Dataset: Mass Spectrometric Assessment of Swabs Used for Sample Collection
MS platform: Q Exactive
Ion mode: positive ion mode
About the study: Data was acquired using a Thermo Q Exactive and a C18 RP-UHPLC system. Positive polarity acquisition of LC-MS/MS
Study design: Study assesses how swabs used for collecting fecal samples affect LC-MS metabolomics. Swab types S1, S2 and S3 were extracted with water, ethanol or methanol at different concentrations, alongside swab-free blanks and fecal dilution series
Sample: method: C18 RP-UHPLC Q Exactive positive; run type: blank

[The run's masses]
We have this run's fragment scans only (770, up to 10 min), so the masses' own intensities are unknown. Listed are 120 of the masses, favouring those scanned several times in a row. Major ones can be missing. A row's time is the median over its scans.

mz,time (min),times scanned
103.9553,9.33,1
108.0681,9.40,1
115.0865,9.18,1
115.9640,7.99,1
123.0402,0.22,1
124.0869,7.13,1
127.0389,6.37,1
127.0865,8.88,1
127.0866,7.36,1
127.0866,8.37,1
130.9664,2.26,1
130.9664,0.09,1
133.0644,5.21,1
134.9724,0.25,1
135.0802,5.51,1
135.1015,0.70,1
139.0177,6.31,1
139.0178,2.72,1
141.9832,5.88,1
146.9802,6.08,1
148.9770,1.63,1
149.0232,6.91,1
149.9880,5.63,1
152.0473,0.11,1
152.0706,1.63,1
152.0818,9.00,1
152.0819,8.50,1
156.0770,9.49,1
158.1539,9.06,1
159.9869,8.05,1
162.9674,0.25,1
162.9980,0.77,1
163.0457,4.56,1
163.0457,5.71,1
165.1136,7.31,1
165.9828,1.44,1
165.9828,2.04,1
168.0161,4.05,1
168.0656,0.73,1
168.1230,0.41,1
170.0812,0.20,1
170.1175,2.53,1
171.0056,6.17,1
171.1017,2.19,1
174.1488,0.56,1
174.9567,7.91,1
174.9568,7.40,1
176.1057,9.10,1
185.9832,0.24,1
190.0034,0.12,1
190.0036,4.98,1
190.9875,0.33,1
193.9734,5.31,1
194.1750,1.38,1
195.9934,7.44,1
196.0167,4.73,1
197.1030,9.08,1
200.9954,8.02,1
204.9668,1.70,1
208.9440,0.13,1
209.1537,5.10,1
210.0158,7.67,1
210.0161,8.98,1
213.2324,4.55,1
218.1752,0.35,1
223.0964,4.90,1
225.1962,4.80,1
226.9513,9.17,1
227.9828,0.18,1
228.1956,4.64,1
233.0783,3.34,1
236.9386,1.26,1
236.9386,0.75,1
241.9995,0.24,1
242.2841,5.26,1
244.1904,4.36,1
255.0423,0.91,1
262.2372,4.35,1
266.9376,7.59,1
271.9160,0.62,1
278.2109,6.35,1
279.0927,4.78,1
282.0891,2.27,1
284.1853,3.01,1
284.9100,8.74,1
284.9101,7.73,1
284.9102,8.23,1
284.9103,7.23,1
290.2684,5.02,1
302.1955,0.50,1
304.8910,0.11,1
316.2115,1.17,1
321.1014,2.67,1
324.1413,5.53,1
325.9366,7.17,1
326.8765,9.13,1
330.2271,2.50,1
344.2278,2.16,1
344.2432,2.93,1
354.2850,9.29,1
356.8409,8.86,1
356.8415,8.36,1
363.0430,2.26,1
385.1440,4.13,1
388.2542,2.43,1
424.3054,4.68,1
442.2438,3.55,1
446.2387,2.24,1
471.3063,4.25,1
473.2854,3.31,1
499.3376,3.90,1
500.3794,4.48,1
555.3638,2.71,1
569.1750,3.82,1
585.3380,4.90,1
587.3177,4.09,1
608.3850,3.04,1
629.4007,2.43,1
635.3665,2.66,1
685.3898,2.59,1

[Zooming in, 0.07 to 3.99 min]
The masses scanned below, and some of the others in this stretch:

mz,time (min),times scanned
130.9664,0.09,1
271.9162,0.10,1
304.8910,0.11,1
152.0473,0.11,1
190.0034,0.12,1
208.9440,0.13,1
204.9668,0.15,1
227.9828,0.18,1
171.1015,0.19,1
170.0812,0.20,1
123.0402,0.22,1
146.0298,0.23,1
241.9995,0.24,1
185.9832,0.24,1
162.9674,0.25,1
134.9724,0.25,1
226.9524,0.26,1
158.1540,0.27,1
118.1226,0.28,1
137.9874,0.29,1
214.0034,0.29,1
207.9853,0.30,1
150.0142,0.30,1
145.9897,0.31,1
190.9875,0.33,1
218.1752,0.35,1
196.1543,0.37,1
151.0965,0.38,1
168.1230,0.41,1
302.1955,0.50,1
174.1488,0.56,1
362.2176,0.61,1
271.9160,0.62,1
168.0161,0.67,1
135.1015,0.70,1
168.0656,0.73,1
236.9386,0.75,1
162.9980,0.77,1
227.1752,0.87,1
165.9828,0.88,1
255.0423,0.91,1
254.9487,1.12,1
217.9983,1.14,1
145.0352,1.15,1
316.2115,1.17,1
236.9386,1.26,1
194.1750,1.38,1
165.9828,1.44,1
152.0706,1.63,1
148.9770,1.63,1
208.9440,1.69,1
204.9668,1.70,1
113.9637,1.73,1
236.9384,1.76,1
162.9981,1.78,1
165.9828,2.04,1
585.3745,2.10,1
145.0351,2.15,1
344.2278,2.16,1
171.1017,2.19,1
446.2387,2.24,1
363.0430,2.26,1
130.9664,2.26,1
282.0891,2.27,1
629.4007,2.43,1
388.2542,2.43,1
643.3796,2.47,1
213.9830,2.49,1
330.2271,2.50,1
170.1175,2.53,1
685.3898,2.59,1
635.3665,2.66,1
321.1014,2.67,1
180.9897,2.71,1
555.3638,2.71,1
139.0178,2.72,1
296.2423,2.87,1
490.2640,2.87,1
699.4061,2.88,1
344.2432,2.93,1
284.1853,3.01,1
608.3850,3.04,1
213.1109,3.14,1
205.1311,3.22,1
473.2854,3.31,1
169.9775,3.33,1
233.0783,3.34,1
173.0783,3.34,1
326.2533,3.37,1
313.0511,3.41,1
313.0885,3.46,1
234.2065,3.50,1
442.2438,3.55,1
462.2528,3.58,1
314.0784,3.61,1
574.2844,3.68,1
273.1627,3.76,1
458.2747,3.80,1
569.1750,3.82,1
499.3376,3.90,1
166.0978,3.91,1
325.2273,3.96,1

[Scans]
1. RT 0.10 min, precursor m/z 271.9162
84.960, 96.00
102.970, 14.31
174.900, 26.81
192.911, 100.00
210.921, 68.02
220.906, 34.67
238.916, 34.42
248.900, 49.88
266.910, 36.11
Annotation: Reads as inorganic or metal-containing ion. Confidence 0.80.

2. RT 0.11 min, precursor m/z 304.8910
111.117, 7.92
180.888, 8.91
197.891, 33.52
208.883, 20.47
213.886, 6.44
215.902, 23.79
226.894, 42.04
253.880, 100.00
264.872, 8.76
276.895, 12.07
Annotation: Reads as inorganic or metal-containing ion. Confidence 0.80.

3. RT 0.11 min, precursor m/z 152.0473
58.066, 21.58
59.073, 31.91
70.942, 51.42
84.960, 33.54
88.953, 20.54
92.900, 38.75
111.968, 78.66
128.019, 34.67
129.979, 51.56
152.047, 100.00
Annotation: Formula: undetermined. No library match.

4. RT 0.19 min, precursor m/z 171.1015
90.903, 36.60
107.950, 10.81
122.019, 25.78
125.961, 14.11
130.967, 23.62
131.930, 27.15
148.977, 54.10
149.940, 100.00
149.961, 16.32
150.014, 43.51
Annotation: Tentative composition C9H15O3+. This spectrum alone may not be enough to confirm it. Some main peaks are unassigned, so the spectrum may be mixed.

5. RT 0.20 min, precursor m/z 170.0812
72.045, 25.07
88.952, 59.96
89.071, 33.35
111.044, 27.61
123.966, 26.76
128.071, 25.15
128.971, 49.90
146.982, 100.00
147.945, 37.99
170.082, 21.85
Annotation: Composition C8H12NO3+; not identified further. This ion alone may not settle the call. Some main peaks are unassigned, so the spectrum may be mixed.

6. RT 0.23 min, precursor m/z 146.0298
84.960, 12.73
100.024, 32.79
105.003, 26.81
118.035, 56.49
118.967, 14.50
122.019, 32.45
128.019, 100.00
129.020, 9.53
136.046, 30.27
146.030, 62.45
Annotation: Reads as magnesium adduct ion (MgC3H8NO4+). This scan alone may not settle the call. Confidence 0.94.

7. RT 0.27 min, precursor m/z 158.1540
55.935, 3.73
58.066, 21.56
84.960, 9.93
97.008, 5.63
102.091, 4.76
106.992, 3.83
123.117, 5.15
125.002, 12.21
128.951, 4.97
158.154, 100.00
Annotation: [M+H]+ of C9H19NO; best candidate, uncertain: 2,2,6,6-Tetramethyl-4-piperidinol, CC1(C)CC(O)CC(C)(C)N1.

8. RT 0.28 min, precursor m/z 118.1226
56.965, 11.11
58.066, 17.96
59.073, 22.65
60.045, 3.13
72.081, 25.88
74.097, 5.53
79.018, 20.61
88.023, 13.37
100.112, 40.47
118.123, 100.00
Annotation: [M+H]+ of C6H15NO; best candidate, uncertain: N,N-Diethylethanolamine, CCN(CC)CCO. Confidence 0.57. Class: Organonitrogen compounds.
Structure candidates for C6H15NO [M+H]+, most likely first: 0.57 N,N-Diethylethanolamine, CCN(CC)CCO; 0.43 something else
Peaks: 118.123 C6H16NO+ (precursor); 100.112 C6H14N+ (loss of H2O); 74.097 C4H12N+ (loss of C2H4O); 72.081 C4H10N+ (loss of C2H6O); 60.045 C2H6NO+ (loss of C4H10); 58.066 C3H8N+ (loss of C3H8O)

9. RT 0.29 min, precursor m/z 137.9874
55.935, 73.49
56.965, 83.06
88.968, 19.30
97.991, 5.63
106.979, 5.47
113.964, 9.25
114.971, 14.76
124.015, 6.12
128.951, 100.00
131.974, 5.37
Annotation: Reads as inorganic or metal-containing ion. Confidence 0.80.

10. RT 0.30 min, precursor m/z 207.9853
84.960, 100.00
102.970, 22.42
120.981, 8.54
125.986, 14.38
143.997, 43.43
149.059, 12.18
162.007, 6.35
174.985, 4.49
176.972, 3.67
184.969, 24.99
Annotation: Reads as inorganic or metal-containing ion. Confidence 0.80.

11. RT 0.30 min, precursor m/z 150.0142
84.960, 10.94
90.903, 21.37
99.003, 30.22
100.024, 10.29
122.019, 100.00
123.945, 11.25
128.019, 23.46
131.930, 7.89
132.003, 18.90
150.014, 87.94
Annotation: Mass differences fit H2O to 132.003, CO to 122.019. Formula: undetermined. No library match.

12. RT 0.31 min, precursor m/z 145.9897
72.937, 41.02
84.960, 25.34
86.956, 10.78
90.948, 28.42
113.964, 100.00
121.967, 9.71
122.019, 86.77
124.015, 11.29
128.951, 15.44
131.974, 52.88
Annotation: Reads as inorganic or metal-containing ion. Confidence 0.80.

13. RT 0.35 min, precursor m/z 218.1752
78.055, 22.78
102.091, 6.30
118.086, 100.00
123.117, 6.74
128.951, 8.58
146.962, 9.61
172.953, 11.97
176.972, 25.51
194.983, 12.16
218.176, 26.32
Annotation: Ion C11H24NO3+, likely [M+H]+ of C11H23NO3; structure open. Confidence 0.88.
Peaks: 218.176 C11H24NO3+ (precursor); 123.117 C9H15+; 118.086 C5H12NO2+; 102.091 C5H12NO+; 78.055 C2H8NO2+

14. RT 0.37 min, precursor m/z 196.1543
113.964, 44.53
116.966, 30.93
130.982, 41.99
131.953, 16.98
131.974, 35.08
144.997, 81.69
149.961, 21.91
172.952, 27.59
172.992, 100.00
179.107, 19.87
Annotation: Tentative composition C8H22NO4+. This spectrum alone may not be enough to confirm it. Some main peaks are unassigned, so the spectrum may be mixed.

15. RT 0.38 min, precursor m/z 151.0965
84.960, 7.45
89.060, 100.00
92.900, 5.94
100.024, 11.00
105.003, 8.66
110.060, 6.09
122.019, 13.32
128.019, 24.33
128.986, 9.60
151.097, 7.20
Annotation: [M+H]+ of C6H14O4, probably Triethylene glycol, OCCOCCOCCO. Confidence 0.71. Class: Organooxygen compounds.
Structure candidates for C6H14O4 [M+H]+, most likely first: 0.71 Triethylene glycol, OCCOCCOCCO; 0.29 something else
Peaks: 151.097 C6H15O4+ (precursor); 89.060 C4H9O2+ (loss of C2H6O2)

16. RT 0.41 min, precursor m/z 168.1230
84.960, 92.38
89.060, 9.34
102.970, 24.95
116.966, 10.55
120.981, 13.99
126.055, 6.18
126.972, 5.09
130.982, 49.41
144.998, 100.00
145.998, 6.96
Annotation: Comes out with scan 15, and the two masses fit one molecule, C6H14O4, as [M+H]+ there and [M+NH4]+ here. The ion is then C6H18NO4+.

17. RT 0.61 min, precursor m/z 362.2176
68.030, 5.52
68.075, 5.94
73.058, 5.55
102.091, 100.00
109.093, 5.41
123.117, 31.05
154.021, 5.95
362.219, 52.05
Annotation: Ranked ion formulas (unconfirmed): C17H32NO7+ 0.38; C18H36NO2S2+ 0.09. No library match.

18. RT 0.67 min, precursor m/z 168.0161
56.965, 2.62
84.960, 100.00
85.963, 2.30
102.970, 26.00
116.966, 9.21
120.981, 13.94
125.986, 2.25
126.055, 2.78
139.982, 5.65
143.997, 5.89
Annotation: Reads as inorganic or metal-containing ion. Confidence 0.80.

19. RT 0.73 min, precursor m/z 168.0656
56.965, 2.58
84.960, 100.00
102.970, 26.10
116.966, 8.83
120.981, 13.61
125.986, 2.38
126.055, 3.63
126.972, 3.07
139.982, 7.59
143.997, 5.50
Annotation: Reads as calcium adduct ion (CaC2H14N3O3+). Confidence 0.68.

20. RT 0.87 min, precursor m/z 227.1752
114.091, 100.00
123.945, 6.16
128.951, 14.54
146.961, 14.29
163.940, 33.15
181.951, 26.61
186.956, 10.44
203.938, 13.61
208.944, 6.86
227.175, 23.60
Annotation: Composition C12H23N2O2+; not identified further.

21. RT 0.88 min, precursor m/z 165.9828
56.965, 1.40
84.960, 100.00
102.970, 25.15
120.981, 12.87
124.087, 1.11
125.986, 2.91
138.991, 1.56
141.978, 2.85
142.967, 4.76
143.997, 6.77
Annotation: Reads as inorganic or metal-containing ion. Confidence 0.80.

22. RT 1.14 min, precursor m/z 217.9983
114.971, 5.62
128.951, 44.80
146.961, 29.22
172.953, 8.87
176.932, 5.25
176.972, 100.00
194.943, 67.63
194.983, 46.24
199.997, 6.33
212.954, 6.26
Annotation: Reads as inorganic or metal-containing ion. Confidence 0.80.

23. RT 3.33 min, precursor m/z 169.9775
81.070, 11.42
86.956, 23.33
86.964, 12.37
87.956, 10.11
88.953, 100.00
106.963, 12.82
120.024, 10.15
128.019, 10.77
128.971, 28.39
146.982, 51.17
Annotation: Reads as inorganic or metal-containing ion. Confidence 0.80.

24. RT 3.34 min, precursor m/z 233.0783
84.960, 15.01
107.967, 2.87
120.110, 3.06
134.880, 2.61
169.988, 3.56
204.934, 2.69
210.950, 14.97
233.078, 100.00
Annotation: Reads as inorganic or metal-containing ion. This scan alone may not settle the call. Confidence 0.78.

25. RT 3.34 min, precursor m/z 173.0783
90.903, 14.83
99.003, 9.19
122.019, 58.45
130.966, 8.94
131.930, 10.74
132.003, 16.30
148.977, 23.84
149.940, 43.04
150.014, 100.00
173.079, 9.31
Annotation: Tentative composition C6H14NaO4+. This spectrum alone may not be enough to confirm it. Some main peaks are unassigned, so the spectrum may be mixed.

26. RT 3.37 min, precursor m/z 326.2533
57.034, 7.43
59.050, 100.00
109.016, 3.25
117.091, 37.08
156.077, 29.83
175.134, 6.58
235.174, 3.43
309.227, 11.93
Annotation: [M+NH4]+ of C15H32O6; probably PPG (5), CC(O)COC(C)COC(C)COC(C)COC(C)CO or a near isomer. Confidence 0.88. Class: Organooxygen compounds.
Structure candidates for C15H32O6 [M+NH4]+, most likely first: 0.35 PPG (5), CC(O)COC(C)COC(C)COC(C)COC(C)CO; 0.09 OCCCOCCCOCCCOCCCOCCCO; 0.03 CC(O)COCC(C)OC(C)COCC(C)OC(C)CO; 0.53 something else
Peaks: 309.227 C15H33O6+ (loss of NH3); 175.134 C9H19O3+; 117.091 C6H13O2+; 59.050 C3H7O+; 57.034 C3H5O+

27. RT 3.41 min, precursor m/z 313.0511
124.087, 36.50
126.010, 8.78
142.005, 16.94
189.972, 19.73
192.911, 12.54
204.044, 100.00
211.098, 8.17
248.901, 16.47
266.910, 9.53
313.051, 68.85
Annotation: Tentative composition C12H14ClN4O2S+.

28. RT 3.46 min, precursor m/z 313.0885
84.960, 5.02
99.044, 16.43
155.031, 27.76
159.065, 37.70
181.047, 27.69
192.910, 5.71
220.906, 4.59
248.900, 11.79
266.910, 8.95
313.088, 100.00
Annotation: Tentative composition C12H18NaO8+. This scan alone may not settle the call. Confidence 0.70.
Structure candidates for C12H18O8 [M+Na]+, most likely first: 0.12 COC(=O)CCC(=O)OCCOC(=O)CCC(=O)OC; 0.12 2-(2-acetyloxypropanoyloxy)ethyl 2-acetyloxypropanoate, CC(=O)OC(C)C(=O)OCCOC(=O)C(C)OC(C)=O; 0.07 2,3-diacetyloxypropyl 2-acetyloxypropanoate, CC(=O)OCC(COC(=O)C(C)OC(C)=O)OC(C)=O; 0.04 5-[2-(4-carboxybutanoyloxy)ethoxy]-5-oxopentanoic acid, O=C(O)CCCC(=O)OCCOC(=O)CCCC(=O)O; 0.65 something else
Peaks: 313.088 C12H18NaO8+ (precursor); 181.047 C7H10NaO4+; 159.065 C7H11O4+; 155.031 C5H8NaO4+; 99.044 C5H7O2+

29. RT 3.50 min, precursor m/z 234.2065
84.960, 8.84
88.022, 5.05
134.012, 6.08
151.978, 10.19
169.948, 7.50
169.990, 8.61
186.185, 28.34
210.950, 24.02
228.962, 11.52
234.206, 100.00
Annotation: Tentative composition C12H28NO3+.

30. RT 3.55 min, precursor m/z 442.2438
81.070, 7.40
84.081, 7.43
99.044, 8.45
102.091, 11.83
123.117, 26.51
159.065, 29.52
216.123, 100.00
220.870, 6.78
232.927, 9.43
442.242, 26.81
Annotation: Ranked ion formulas (unconfirmed): C22H36NO8+ 0.72. If C22H36NO8+: peaks explained: 216.123 C10H18NO4+, 159.065 C7H11O4+, 123.117 C9H15+, 99.044 C5H7O2+, 81.070 C6H9+. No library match.

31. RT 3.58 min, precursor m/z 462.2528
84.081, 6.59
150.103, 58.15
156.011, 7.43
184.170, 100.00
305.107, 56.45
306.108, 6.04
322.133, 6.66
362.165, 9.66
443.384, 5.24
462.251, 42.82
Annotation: Formula: undetermined. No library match.

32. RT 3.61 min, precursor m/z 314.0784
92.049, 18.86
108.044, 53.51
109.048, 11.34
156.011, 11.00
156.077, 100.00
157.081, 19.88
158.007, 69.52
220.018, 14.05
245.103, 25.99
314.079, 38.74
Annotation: Formula: undetermined. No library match.

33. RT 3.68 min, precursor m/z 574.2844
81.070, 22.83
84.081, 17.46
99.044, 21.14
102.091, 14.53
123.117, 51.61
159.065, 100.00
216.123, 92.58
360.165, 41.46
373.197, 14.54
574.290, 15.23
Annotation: Tentative composition C27H44NO12+. Confidence 0.78.
Peaks: 574.290 C27H44NO12+ (precursor); 360.165 C16H26NO8+; 216.123 C10H18NO4+; 159.065 C7H11O4+; 123.117 C9H15+; 102.091 C5H12NO+; 99.044 C5H7O2+; 84.081 C5H10N+; 81.070 C6H9+

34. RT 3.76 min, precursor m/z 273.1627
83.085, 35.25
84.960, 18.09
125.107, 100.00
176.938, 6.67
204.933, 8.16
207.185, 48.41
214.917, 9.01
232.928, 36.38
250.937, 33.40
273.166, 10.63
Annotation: Formula: undetermined. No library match.

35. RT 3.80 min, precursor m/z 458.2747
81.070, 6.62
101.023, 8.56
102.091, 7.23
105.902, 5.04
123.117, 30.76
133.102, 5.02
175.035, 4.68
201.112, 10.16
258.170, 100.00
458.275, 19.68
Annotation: Ranked ion formulas (unconfirmed): C23H40NO8+ 0.74. If C23H40NO8+: fragment formulas: 258.170 C13H24NO4+, 201.112 C10H17O4+, 133.102 C10H13+, 123.117 C9H15+, 101.023 C4H5O3+, 81.070 C6H9+. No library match.

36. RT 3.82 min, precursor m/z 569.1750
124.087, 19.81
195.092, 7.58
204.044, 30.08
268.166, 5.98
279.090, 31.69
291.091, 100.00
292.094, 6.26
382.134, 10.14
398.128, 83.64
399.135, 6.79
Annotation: Ion C25H29N8O4S2+, likely [M+H]+ of C25H28N8O4S2; structure open. Confidence 0.93. Class: Benzene and substituted derivatives.
Structure candidates for C25H28N8O4S2 [M+H]+, most likely first: 0.19 Cc1cc(C)nc(NS(=O)(=O)c2ccc(NCNc3ccc(S(=O)(=O)Nc4nc(C)cc(C)n4)cc3)cc2)n1 (in silico); 0.03 Cc1cc(NS(=O)(=O)c2ccc(NCNc3ccc(S(=O)(=O)Nc4cc(C)nc(C)n4)cc3)cc2)nc(C)n1 (in silico); 0.78 something else
Peaks: 398.128 C19H20N5O3S+; 268.166 C13H22N3O3+; 124.087 C6H10N3+

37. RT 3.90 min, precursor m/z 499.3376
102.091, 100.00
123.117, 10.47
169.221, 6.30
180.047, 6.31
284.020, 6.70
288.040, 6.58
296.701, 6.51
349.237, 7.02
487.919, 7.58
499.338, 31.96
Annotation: Ranked ion formulas (unconfirmed): C26H47N2O7+ 0.28. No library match.

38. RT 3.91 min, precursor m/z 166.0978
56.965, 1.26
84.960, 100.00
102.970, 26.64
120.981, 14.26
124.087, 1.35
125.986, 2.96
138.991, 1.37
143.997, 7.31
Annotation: Tentative composition C8H12N3O+. This scan alone may not settle the call. Some main peaks are unassigned, so the spectrum may be mixed.

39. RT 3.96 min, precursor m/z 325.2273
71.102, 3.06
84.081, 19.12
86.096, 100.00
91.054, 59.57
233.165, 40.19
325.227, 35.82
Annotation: Composition C21H29N2O+; not identified further. Confidence 1.00. Class: Carboxylic acids and derivatives.
Peaks: 325.227 C21H29N2O+ (precursor); 233.165 C14H21N2O+ (loss of C7H8); 91.054 C7H7+; 86.096 C5H12N+; 84.081 C5H10N+

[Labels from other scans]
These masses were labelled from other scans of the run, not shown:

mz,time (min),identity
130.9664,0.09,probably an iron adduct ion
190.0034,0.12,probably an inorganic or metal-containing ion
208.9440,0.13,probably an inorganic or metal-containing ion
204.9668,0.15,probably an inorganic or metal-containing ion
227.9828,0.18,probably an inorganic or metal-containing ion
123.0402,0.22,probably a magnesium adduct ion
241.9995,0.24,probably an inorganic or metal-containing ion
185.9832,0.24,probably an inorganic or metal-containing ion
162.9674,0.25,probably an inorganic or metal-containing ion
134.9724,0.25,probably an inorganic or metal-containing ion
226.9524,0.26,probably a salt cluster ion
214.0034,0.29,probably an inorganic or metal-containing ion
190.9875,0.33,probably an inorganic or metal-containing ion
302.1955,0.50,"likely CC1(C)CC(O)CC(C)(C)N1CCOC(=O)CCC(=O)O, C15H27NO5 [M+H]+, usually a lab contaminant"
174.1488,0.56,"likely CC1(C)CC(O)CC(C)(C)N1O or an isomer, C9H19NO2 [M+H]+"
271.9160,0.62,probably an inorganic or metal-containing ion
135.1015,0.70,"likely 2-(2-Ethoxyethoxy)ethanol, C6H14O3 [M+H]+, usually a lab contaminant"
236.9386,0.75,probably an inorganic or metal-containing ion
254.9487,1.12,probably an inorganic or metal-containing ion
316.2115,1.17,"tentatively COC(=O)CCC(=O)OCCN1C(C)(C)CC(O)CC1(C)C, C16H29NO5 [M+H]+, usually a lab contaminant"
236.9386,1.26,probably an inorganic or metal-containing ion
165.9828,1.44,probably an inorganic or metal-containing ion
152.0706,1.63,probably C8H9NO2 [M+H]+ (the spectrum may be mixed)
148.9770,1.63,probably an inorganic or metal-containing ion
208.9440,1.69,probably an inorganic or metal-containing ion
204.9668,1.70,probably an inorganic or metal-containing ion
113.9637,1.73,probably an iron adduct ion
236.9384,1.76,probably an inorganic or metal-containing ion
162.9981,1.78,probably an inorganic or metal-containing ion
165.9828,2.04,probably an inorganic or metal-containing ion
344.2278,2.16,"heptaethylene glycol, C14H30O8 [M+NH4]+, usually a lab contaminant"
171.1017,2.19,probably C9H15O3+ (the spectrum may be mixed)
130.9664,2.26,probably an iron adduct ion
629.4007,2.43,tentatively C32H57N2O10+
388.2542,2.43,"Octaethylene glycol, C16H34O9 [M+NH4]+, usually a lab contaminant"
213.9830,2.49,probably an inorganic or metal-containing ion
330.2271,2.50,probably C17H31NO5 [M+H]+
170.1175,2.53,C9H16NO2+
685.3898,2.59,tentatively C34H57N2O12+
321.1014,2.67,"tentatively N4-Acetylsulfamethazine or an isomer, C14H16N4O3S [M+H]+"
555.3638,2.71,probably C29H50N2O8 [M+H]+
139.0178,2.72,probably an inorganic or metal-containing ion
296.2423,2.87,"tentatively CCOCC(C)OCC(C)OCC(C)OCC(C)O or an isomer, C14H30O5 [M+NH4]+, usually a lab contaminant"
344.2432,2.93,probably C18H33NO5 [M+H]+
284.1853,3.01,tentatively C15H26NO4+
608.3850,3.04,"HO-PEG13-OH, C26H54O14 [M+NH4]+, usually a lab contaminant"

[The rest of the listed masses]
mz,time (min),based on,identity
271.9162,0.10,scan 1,probably an inorganic or metal-containing ion
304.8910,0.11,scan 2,probably an inorganic or metal-containing ion
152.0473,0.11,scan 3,no label
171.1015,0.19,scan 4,tentatively C9H15O3+ (the spectrum may be mixed)
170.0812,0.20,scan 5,probably C8H12NO3+ (the spectrum may be mixed)
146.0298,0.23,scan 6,probably a magnesium adduct ion
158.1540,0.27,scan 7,"tentatively 2,2,6,6-Tetramethyl-4-piperidinol, C9H19NO [M+H]+, usually a lab contaminant"
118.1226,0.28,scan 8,"tentatively N,N-Diethylethanolamine, C6H15NO [M+H]+, usually a lab contaminant"
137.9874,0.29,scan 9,probably an inorganic or metal-containing ion
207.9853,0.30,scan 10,probably an inorganic or metal-containing ion
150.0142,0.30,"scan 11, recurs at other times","no label (perhaps background, or a peak's tail)"
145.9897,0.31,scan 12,probably an inorganic or metal-containing ion
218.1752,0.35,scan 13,probably C11H23NO3 [M+H]+
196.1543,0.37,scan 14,tentatively C8H22NO4+ (the spectrum may be mixed)
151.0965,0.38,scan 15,"likely Triethylene glycol, C6H14O4 [M+H]+, usually a lab contaminant"
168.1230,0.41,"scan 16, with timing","probably [M+NH4]+ of the molecule that gives 151.0965 (likely Triethylene glycol), usually a lab contaminant"
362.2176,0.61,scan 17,no label
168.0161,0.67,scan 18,probably an inorganic or metal-containing ion
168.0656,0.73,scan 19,probably a calcium adduct ion
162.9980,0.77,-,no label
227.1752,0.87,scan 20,probably C12H23N2O2+
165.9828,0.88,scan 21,probably an inorganic or metal-containing ion
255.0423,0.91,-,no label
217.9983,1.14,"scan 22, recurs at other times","probably an inorganic or metal-containing ion (perhaps background, or a peak's tail)"
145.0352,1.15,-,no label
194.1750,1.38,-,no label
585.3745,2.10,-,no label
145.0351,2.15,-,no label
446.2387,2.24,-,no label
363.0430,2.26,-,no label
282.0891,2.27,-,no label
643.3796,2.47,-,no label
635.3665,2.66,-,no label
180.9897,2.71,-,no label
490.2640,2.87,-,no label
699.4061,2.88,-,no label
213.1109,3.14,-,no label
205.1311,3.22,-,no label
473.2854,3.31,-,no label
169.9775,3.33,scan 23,probably an inorganic or metal-containing ion
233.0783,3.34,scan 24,probably an inorganic or metal-containing ion
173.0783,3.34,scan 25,tentatively C6H14NaO4+ (the spectrum may be mixed)
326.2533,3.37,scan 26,"likely PPG (5) or an isomer, C15H32O6 [M+NH4]+, usually a lab contaminant"
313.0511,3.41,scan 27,tentatively C12H14ClN4O2S+
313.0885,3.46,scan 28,tentatively C12H18NaO8+
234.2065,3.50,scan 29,tentatively C12H28NO3+
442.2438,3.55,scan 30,no label
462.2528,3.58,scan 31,no label
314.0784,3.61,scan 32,no label
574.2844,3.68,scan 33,tentatively C27H44NO12+
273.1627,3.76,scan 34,no label
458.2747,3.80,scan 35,no label
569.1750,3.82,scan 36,probably C25H28N8O4S2 [M+H]+
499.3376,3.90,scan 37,no label
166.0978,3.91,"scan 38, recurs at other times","tentatively C8H12N3O+ (the spectrum may be mixed) (perhaps background, or a peak's tail)"
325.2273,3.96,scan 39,C21H29N2O+

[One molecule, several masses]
- At 0.38 min, 2 masses probably come from one molecule, likely Triethylene glycol (C6H14O4), usually a lab contaminant: 151.0965 [M+H]+ and 168.1230 [M+NH4]+.